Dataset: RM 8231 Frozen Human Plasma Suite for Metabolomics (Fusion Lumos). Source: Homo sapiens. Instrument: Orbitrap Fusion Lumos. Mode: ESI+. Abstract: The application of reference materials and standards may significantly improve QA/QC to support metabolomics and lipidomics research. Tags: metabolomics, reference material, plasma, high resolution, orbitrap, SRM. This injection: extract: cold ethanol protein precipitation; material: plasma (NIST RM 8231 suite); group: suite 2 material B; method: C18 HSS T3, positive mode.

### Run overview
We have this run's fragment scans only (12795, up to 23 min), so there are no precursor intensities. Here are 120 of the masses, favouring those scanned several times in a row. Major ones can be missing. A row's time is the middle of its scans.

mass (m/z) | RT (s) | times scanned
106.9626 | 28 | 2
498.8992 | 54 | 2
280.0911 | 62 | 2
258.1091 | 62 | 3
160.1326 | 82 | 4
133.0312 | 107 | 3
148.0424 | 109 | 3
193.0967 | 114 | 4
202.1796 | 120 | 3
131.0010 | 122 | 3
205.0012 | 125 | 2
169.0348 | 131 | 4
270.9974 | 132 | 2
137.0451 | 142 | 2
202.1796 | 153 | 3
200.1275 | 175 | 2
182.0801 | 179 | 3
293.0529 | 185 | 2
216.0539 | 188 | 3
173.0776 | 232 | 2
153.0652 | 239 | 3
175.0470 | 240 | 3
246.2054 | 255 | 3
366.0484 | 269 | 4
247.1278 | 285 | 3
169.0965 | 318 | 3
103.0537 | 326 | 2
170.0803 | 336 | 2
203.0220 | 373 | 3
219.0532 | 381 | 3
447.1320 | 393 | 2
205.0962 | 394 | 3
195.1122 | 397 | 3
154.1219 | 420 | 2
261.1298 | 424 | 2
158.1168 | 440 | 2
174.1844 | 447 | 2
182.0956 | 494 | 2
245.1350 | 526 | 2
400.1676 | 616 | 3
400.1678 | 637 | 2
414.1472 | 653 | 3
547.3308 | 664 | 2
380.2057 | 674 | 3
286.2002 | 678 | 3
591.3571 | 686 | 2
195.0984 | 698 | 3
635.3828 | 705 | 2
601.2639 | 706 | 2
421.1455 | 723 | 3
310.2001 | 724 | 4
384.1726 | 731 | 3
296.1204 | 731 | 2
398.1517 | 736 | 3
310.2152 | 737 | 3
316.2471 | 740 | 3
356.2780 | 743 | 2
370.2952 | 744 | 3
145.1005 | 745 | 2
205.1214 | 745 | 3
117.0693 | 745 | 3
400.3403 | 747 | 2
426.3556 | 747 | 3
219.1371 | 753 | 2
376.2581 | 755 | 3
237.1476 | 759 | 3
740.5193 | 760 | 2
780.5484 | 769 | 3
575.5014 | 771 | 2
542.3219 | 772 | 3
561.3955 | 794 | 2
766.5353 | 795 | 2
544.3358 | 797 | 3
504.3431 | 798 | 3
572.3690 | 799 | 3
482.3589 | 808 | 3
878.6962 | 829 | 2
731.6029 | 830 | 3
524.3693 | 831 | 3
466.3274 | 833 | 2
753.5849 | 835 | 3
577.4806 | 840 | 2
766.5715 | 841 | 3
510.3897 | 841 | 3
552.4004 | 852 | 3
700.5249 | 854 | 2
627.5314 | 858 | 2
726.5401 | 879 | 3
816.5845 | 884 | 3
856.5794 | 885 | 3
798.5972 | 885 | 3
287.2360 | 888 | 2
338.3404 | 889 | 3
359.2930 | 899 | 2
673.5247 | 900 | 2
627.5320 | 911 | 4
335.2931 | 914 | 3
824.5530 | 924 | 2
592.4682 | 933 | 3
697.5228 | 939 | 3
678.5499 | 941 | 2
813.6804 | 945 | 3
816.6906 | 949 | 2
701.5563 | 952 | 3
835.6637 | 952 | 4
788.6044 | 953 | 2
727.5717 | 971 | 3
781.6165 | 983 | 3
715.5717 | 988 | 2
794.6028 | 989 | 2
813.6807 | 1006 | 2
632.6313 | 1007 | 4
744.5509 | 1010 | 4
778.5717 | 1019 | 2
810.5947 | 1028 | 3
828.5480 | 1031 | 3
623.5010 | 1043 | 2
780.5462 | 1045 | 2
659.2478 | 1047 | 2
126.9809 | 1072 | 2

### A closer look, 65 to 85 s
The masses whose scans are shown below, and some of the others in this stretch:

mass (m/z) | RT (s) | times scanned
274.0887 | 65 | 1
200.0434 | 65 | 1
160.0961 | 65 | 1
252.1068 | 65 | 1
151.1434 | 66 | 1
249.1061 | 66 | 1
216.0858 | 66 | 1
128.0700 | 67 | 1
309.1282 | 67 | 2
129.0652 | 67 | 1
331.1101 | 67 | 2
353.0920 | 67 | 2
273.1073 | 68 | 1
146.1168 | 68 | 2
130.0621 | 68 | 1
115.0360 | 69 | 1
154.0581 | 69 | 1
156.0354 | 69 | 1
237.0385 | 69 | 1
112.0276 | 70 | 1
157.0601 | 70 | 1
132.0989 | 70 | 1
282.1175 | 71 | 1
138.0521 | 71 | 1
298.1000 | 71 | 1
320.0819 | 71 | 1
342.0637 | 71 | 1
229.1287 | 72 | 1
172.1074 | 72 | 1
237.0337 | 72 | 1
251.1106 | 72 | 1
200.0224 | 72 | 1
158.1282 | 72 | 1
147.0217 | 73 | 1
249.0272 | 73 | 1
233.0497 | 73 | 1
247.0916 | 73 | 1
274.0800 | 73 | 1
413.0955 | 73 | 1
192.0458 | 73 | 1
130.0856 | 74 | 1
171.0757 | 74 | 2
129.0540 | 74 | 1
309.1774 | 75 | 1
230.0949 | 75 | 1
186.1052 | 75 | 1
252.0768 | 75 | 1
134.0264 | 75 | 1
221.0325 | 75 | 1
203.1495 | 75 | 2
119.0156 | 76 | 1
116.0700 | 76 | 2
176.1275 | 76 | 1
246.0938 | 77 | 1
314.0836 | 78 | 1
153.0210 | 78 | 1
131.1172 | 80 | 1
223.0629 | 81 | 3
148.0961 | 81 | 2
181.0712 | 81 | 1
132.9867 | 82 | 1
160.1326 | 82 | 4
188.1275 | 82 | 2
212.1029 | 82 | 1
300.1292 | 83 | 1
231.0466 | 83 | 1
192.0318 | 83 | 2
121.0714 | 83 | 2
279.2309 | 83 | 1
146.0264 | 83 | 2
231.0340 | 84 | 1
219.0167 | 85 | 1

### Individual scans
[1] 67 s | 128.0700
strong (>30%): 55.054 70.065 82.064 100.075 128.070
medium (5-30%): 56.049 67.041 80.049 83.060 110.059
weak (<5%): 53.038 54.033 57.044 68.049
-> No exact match. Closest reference: N-Methylvaline, CNC(C(=O)O)C(C)C ([M+H]+ 132.1019), shifted by -4.0313 (-H4). That gives C6H9NO2 ([M+H]+). The scaffold is a hypothesis.
Peak assignments: 53.038 C4H5+ (C2H5NO2 lost); 55.054 C4H7+ (C2H3NO2 lost); 56.049 C3H6N+ (C3H4O2 lost); 70.065 C4H8N+ (C2H2O2 lost); 82.064 C5H8N+ (CH2O2 lost); 128.070 precursor

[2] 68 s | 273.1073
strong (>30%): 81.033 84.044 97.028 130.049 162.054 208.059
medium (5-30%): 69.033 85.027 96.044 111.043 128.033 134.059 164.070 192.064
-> Composition C11H17N2O6+; not identified further. Likely class: Carboxylic acids and derivatives.
Peak assignments: 69.033 C4H5O+; 81.033 C5H5O+; 84.044 C4H6NO+; 85.027 C4H5O2+; 96.044 C5H6NO+; 97.028 C5H5O2+; 111.043 C6H7O2+; 128.033 C5H6NO3+; 130.049 C5H8NO3+; 134.059 C8H8NO+; 162.054 C9H8NO2+; 164.070 C9H10NO2+; 192.064 C10H10NO3+; 208.059 C10H10NO4+

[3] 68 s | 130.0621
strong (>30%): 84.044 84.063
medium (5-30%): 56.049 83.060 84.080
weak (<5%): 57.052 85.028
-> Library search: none. Formula: undetermined. Fragments with one fitting formula: 84.044 C4H6NO+, 83.060 C4H7N2+, 56.049 C3H6N+.

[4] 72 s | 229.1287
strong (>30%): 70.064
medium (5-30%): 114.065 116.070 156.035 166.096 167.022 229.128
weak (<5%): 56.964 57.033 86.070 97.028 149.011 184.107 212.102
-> [M+H]+ of C9H16N4O3, probably CC1NC(=NCCCC(N)C(=O)O)N=C1O. Likely class: Carboxylic acids and derivatives.
Peak assignments: 70.064 C4H8N+; 114.065 C4H8N3O+; 116.070 C5H10NO2+; 166.096 C8H12N3O+ (CH5NO2 lost); 184.107 C8H14N3O2+ (CH3NO lost); 229.128 precursor
Structure candidates for C9H16N4O3 [M+H]+, most likely first: CC1NC(=NCCCC(N)C(=O)O)N=C1O: 0.86; not listed: 0.14

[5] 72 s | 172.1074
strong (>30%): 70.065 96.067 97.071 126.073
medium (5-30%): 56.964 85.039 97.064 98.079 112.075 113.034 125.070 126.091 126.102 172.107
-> Composition C7H14N3O2+; not identified further. This scan alone may not settle the call.

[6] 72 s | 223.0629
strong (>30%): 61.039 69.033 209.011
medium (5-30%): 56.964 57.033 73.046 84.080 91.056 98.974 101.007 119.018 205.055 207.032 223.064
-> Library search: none. Formula: undetermined. Fragments with one fitting formula: 84.080 C5H10N+, 69.033 C4H5O+, 57.033 C3H5O+.

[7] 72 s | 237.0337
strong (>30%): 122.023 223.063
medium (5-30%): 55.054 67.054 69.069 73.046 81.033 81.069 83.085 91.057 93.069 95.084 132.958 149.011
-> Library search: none. Formula: undetermined. Fragments with one fitting formula: 81.033 C5H5O+, 67.054 C5H7+, 55.054 C4H7+.

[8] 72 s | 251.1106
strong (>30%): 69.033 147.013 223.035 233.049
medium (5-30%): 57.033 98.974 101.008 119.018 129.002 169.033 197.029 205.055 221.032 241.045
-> Comes out with scan 4, and together they fit one molecule, C9H16N4O3, as [M+H]+ there and [M+Na]+ here. So this ion is probably C9H16N4NaO3+.

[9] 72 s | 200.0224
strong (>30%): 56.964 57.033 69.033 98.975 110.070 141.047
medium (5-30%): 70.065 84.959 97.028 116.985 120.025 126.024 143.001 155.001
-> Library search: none. Formula: undetermined. Losses from the precursor: CH3NO to 155.001. Fragments with one fitting formula: 97.028 C5H5O2+, 69.033 C4H5O+, 57.033 C3H5O+.

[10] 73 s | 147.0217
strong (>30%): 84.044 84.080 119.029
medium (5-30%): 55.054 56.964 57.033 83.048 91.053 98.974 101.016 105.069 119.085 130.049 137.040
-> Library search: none. Formula: undetermined. Losses from the precursor: CH2O2 to 101.016. Fragments with one fitting formula: 84.044 C4H6NO+, 83.048 C5H7O+, 57.033 C3H5O+, 55.054 C4H7+.

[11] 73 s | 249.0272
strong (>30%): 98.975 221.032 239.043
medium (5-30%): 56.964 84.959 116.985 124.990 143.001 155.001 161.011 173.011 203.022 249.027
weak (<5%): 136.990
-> Reads as calcium adduct ion (CaC7H13O7+).

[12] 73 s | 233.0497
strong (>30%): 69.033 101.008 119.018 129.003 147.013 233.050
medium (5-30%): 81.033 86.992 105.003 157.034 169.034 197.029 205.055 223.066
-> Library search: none. Formula: undetermined. Losses from the precursor: CO to 205.055, 2 H2O to 197.029, CH2O2 + H2O to 169.034, C5H8O4 to 101.008.

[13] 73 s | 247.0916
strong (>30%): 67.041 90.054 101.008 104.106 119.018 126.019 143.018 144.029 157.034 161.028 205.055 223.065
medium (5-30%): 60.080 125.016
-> Composition C9H15N2O6+; not identified further. This scan alone may not settle the call.

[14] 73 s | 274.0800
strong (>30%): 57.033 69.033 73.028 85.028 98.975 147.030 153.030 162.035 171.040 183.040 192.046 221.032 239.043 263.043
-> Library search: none. Formula: undetermined. Losses from the precursor: H2O + NH3 to 239.043. Fragments with one fitting formula: 85.028 C4H5O2+, 73.028 C3H5O2+, 69.033 C4H5O+, 57.033 C3H5O+.

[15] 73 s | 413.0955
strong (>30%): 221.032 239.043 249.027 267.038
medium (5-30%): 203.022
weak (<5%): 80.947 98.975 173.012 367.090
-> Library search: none. Candidate ion formulas, none certain: C11H27O12P2+, score 0.68; C20H17N2O8+, score 0.31. Top candidate: [M+H]+ of C11H26O12P2. If C11H27O12P2+: assigned product ions: 267.038 C5H17O8P2+, 249.027 C5H15O7P2+, 239.043 C4H17O7P2+, 221.032 C4H15O6P2+, 203.022 C4H13O5P2+. Losses from the precursor: C6H10O4 to 267.038.

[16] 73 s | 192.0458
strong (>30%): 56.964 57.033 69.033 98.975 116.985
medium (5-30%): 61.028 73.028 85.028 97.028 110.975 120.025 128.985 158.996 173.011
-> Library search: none. Formula: undetermined. Fragments with one fitting formula: 61.028 C2H5O2+.

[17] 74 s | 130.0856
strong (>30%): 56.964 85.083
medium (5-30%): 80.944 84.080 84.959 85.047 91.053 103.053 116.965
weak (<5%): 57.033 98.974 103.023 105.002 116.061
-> Ion C6H12NO2+, likely [M+H]+ of C6H11NO2; structure open. Some main peaks are unassigned, so the spectrum may be mixed.

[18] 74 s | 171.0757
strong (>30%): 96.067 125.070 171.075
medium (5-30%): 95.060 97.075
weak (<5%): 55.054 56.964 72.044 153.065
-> [M+H]+ of C7H10N2O3; best candidate, uncertain: 1-methyl-5-imidazolelactic acid, Cn1cncc1CC(O)C(=O)O. Likely class: Azoles.
Peak assignments: 95.060 C5H7N2+ (C2H4O3 lost); 97.075 C5H9N2+ (C2H2O3 lost); 125.070 C6H9N2O+ (CH2O2 lost); 171.075 precursor
Structure candidates for C7H10N2O3 [M+H]+, most likely first: 1-methyl-5-imidazolelactic acid, Cn1cncc1CC(O)C(=O)O: 0.63; 2-hydroxy-3-(1-methylimidazol-4-yl)propanoic acid, Cn1cnc(CC(O)C(=O)O)c1: 0.07; not listed: 0.30

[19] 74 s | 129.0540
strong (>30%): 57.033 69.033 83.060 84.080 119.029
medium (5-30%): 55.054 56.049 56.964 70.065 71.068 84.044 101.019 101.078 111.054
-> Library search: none. Formula: undetermined. Losses from the precursor: C2H4O2 to 69.033, C2H2O3 to 55.054. Fragments with one fitting formula: 84.044 C4H6NO+, 83.060 C4H7N2+, 69.033 C4H5O+, 57.033 C3H5O+, 56.049 C3H6N+, 55.054 C4H7+.

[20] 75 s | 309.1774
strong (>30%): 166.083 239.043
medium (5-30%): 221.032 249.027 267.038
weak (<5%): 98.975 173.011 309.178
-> Tentative composition C14H26N2NaO4+.
Peak assignments: 166.083 C7H13NNaO2+; 309.178 precursor

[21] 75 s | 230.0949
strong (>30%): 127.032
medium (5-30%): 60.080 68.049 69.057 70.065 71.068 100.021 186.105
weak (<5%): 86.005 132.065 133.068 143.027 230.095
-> Ergothioneine, C9H15N3O2S, [M+H]+, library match (level 2). SMILES C[N+](C)(C)C(Cc1cnc([S-])[nH]1)C(=O)O. Belongs to Carboxylic acids and derivatives.
Peak assignments: 60.080 C3H10N+ protonated trimethylamine; 68.049 C4H6N+; 86.005 C3H4NS+; 100.021 C4H6NS+; 127.032 C5H7N2S+; 143.027 C5H7N2OS+ (C4H9NO lost); 186.105 C8H16N3S+ (CO2 lost); 230.095 precursor

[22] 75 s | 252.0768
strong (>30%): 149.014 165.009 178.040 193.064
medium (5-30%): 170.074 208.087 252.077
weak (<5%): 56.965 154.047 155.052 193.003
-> Appears at about the same time as scan 21, and together they fit one molecule, C9H15N3O2S, as [M+H]+ there and [M+Na]+ here. [M+Na]+ of C9H15N3O2S; best candidate, uncertain: Ergothioneine, C[N+](C)(C)C(Cc1cnc([S-])[nH]1)C(=O)O. Likely class: Carboxylic acids and derivatives.
Peak assignments: 149.014 C5H6N2NaS+; 165.009 C5H6N2NaOS+ (C4H9NO lost); 178.040 C6H9N3NaS+ (C3H6O2 lost); 193.003 C6H6N2NaO2S+ (C3H9N lost); 208.087 C8H15N3NaS+ (CO2 lost); 252.077 precursor
Structure candidates for C9H15N3O2S [M+Na]+, most likely first: Ergothioneine, C[N+](C)(C)C(Cc1cnc([S-])[nH]1)C(=O)O: 0.51; not listed: 0.49

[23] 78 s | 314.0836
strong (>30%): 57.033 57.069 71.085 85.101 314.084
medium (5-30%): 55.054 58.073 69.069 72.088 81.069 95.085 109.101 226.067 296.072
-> Composition C11H17NNaO8+; not identified further. Another ion of the same compound would help confirm this.
Peak assignments: 55.054 C4H7+; 57.033 C3H5O+; 57.069 C4H9+; 69.069 C5H9+; 71.085 C5H11+; 81.069 C6H9+; 85.101 C6H13+; 95.085 C7H11+; 109.101 C8H13+; 226.067 C8H13NNaO5+ (C3H4O3 lost); 296.072 C11H15NNaO7+ (H2O lost); 314.084 precursor

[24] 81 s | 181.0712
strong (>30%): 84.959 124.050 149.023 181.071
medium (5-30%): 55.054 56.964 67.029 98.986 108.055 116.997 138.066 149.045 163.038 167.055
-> Ion C7H9N4O2+, likely [M+H]+ of C7H8N4O2; structure open.

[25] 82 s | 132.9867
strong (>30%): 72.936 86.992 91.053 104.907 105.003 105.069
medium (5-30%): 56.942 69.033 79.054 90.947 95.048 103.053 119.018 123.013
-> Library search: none. Formula: undetermined.

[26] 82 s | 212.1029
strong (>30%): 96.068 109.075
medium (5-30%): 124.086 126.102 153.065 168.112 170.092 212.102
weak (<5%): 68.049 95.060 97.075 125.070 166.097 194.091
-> [M+H]+ of C9H13N3O3, probably N-Acetyl-3-methylhistidine, CC(=O)NC(Cc1cncn1C)C(=O)O. Likely class: Carboxylic acids and derivatives.
Peak assignments: 68.049 C4H6N+; 95.060 C5H7N2+; 109.075 C6H9N2+; 124.086 C6H10N3+ (C3H4O3 lost); 126.102 C6H12N3+ (C3H2O3 lost); 153.065 C7H9N2O2+ (C2H5NO lost); 166.097 C8H12N3O+ (CH2O2 lost); 168.112 C8H14N3O+ (CO2 lost); 170.092 C7H12N3O2+ (C2H2O lost); 212.102 precursor
Structure candidates for C9H13N3O3 [M+H]+, most likely first: N-Acetyl-3-methylhistidine, CC(=O)NC(Cc1cncn1C)C(=O)O: 0.78; N-Acetyl-1-methyl-histidine, CC(=O)NC(Cc1cn(C)cn1)C(=O)O: 0.03; not listed: 0.19

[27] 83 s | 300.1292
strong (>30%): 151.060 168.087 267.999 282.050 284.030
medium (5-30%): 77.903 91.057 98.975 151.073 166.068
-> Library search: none. Formula: undetermined. Losses from the precursor: C5H8O4 to 168.087. Fragments with one fitting formula: 168.087 C6H10N5O+, 151.060 C6H7N4O+.

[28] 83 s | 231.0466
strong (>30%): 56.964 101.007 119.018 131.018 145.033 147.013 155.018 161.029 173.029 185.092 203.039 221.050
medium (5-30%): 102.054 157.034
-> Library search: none. Formula: undetermined.

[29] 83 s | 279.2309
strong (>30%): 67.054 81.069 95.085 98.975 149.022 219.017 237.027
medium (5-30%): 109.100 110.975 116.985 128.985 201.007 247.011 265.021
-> Composition C18H31O2+; not identified further. Some main peaks are unassigned, so the spectrum may be mixed.

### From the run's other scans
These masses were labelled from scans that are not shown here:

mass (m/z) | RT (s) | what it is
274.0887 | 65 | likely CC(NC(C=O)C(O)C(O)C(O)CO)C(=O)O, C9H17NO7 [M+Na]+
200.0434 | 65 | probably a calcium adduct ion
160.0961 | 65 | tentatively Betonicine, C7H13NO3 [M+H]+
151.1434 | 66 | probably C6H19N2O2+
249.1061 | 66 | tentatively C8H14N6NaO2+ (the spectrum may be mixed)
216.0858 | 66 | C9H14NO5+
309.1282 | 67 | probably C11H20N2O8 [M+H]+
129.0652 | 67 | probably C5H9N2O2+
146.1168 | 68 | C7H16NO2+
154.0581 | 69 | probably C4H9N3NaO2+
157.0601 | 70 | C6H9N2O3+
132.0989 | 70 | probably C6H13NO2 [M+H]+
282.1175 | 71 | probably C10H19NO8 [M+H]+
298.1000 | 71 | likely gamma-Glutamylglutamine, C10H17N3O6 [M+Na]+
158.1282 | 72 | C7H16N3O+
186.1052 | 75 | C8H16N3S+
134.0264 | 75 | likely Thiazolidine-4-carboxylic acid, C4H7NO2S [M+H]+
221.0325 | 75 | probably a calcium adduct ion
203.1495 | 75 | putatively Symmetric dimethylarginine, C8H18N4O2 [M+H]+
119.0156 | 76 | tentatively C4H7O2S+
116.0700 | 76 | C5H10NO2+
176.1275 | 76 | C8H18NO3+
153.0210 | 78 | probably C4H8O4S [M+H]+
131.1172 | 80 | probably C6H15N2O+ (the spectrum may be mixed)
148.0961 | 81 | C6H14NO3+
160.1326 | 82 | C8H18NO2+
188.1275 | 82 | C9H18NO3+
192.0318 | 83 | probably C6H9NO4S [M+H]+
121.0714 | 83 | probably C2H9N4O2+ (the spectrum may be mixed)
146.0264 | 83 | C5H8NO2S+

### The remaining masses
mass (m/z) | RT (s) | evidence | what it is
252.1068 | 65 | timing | probably [M+H]+ of the molecule that gives 274.0887 (likely CC(NC(C=O)C(O)C(O)C(O)CO)C(=O)O)
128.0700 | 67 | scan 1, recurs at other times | probably C6H9NO2 [M+H]+ (perhaps background, or a peak's tail)
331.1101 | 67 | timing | probably [M+Na]+ of the molecule that gives 309.1282 (C11H20N2O8)
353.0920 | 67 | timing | probably [M+2Na-H]+ of the molecule that gives 309.1282 (C11H20N2O8)
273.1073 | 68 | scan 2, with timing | probably [M+H-2H2O]+ of the molecule that gives 309.1282 (C11H20N2O8)
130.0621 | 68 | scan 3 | unknown
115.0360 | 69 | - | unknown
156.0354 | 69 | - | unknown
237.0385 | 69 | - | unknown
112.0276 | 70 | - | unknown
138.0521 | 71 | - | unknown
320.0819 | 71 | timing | probably [M+2Na-H]+ of the molecule that gives 298.1000 (likely gamma-Glutamylglutamine)
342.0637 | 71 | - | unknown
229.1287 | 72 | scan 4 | likely CC1NC(=NCCCC(N)C(=O)O)N=C1O, C9H16N4O3 [M+H]+
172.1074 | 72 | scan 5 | probably C7H14N3O2+
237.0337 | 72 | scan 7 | unknown
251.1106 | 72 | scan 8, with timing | probably [M+Na]+ of the molecule that gives 229.1287 (likely CC1NC(=NCCCC(N)C(=O)O)N=C1O)
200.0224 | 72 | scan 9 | unknown
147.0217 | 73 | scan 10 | unknown
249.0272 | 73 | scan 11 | probably a calcium adduct ion
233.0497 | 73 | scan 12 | unknown
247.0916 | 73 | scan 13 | probably C9H15N2O6+
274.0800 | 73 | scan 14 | unknown
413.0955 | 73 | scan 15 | unknown
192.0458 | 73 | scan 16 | unknown
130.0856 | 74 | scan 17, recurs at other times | probably C6H11NO2 [M+H]+ (the spectrum may be mixed) (perhaps background, or a peak's tail)
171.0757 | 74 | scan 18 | tentatively 1-methyl-5-imidazolelactic acid, C7H10N2O3 [M+H]+
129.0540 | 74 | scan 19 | unknown
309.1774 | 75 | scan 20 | tentatively C14H26N2NaO4+
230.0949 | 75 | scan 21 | putatively Ergothioneine, C9H15N3O2S [M+H]+
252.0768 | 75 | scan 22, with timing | probably [M+Na]+ of the molecule that gives 230.0949 (putatively Ergothioneine)
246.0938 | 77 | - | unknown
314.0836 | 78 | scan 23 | probably C11H17NNaO8+
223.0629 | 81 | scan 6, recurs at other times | unknown (perhaps background, or a peak's tail)
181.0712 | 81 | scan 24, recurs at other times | probably C7H8N4O2 [M+H]+ (perhaps background, or a peak's tail)
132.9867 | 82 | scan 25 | unknown
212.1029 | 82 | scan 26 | likely N-Acetyl-3-methylhistidine, C9H13N3O3 [M+H]+
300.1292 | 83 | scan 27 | unknown
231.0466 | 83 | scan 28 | unknown
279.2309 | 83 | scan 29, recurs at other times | probably C18H31O2+ (the spectrum may be mixed) (perhaps background, or a peak's tail)
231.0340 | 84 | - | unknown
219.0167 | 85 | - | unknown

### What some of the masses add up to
- At 65 s, 2 masses probably come from one molecule, likely CC(NC(C=O)C(O)C(O)C(O)CO)C(=O)O (C9H17NO7): 274.0887 [M+Na]+ and 252.1068 [M+H]+.
- At 67 s, 4 masses probably come from one molecule, C11H20N2O8: 309.1282 [M+H]+, 331.1101 [M+Na]+, 273.1073 [M+H-2H2O]+ and 353.0920 [M+2Na-H]+.
- At 71 s, 2 masses probably come from one molecule, likely gamma-Glutamylglutamine (C10H17N3O6): 298.1000 [M+Na]+ and 320.0819 [M+2Na-H]+.
- At 72 s, 2 masses probably come from one molecule, likely CC1NC(=NCCCC(N)C(=O)O)N=C1O (C9H16N4O3): 229.1287 [M+H]+ and 251.1106 [M+Na]+.
- At 75 s, 2 masses probably come from one molecule, putatively Ergothioneine (C9H15N3O2S): 230.0949 [M+H]+ and 252.0768 [M+Na]+.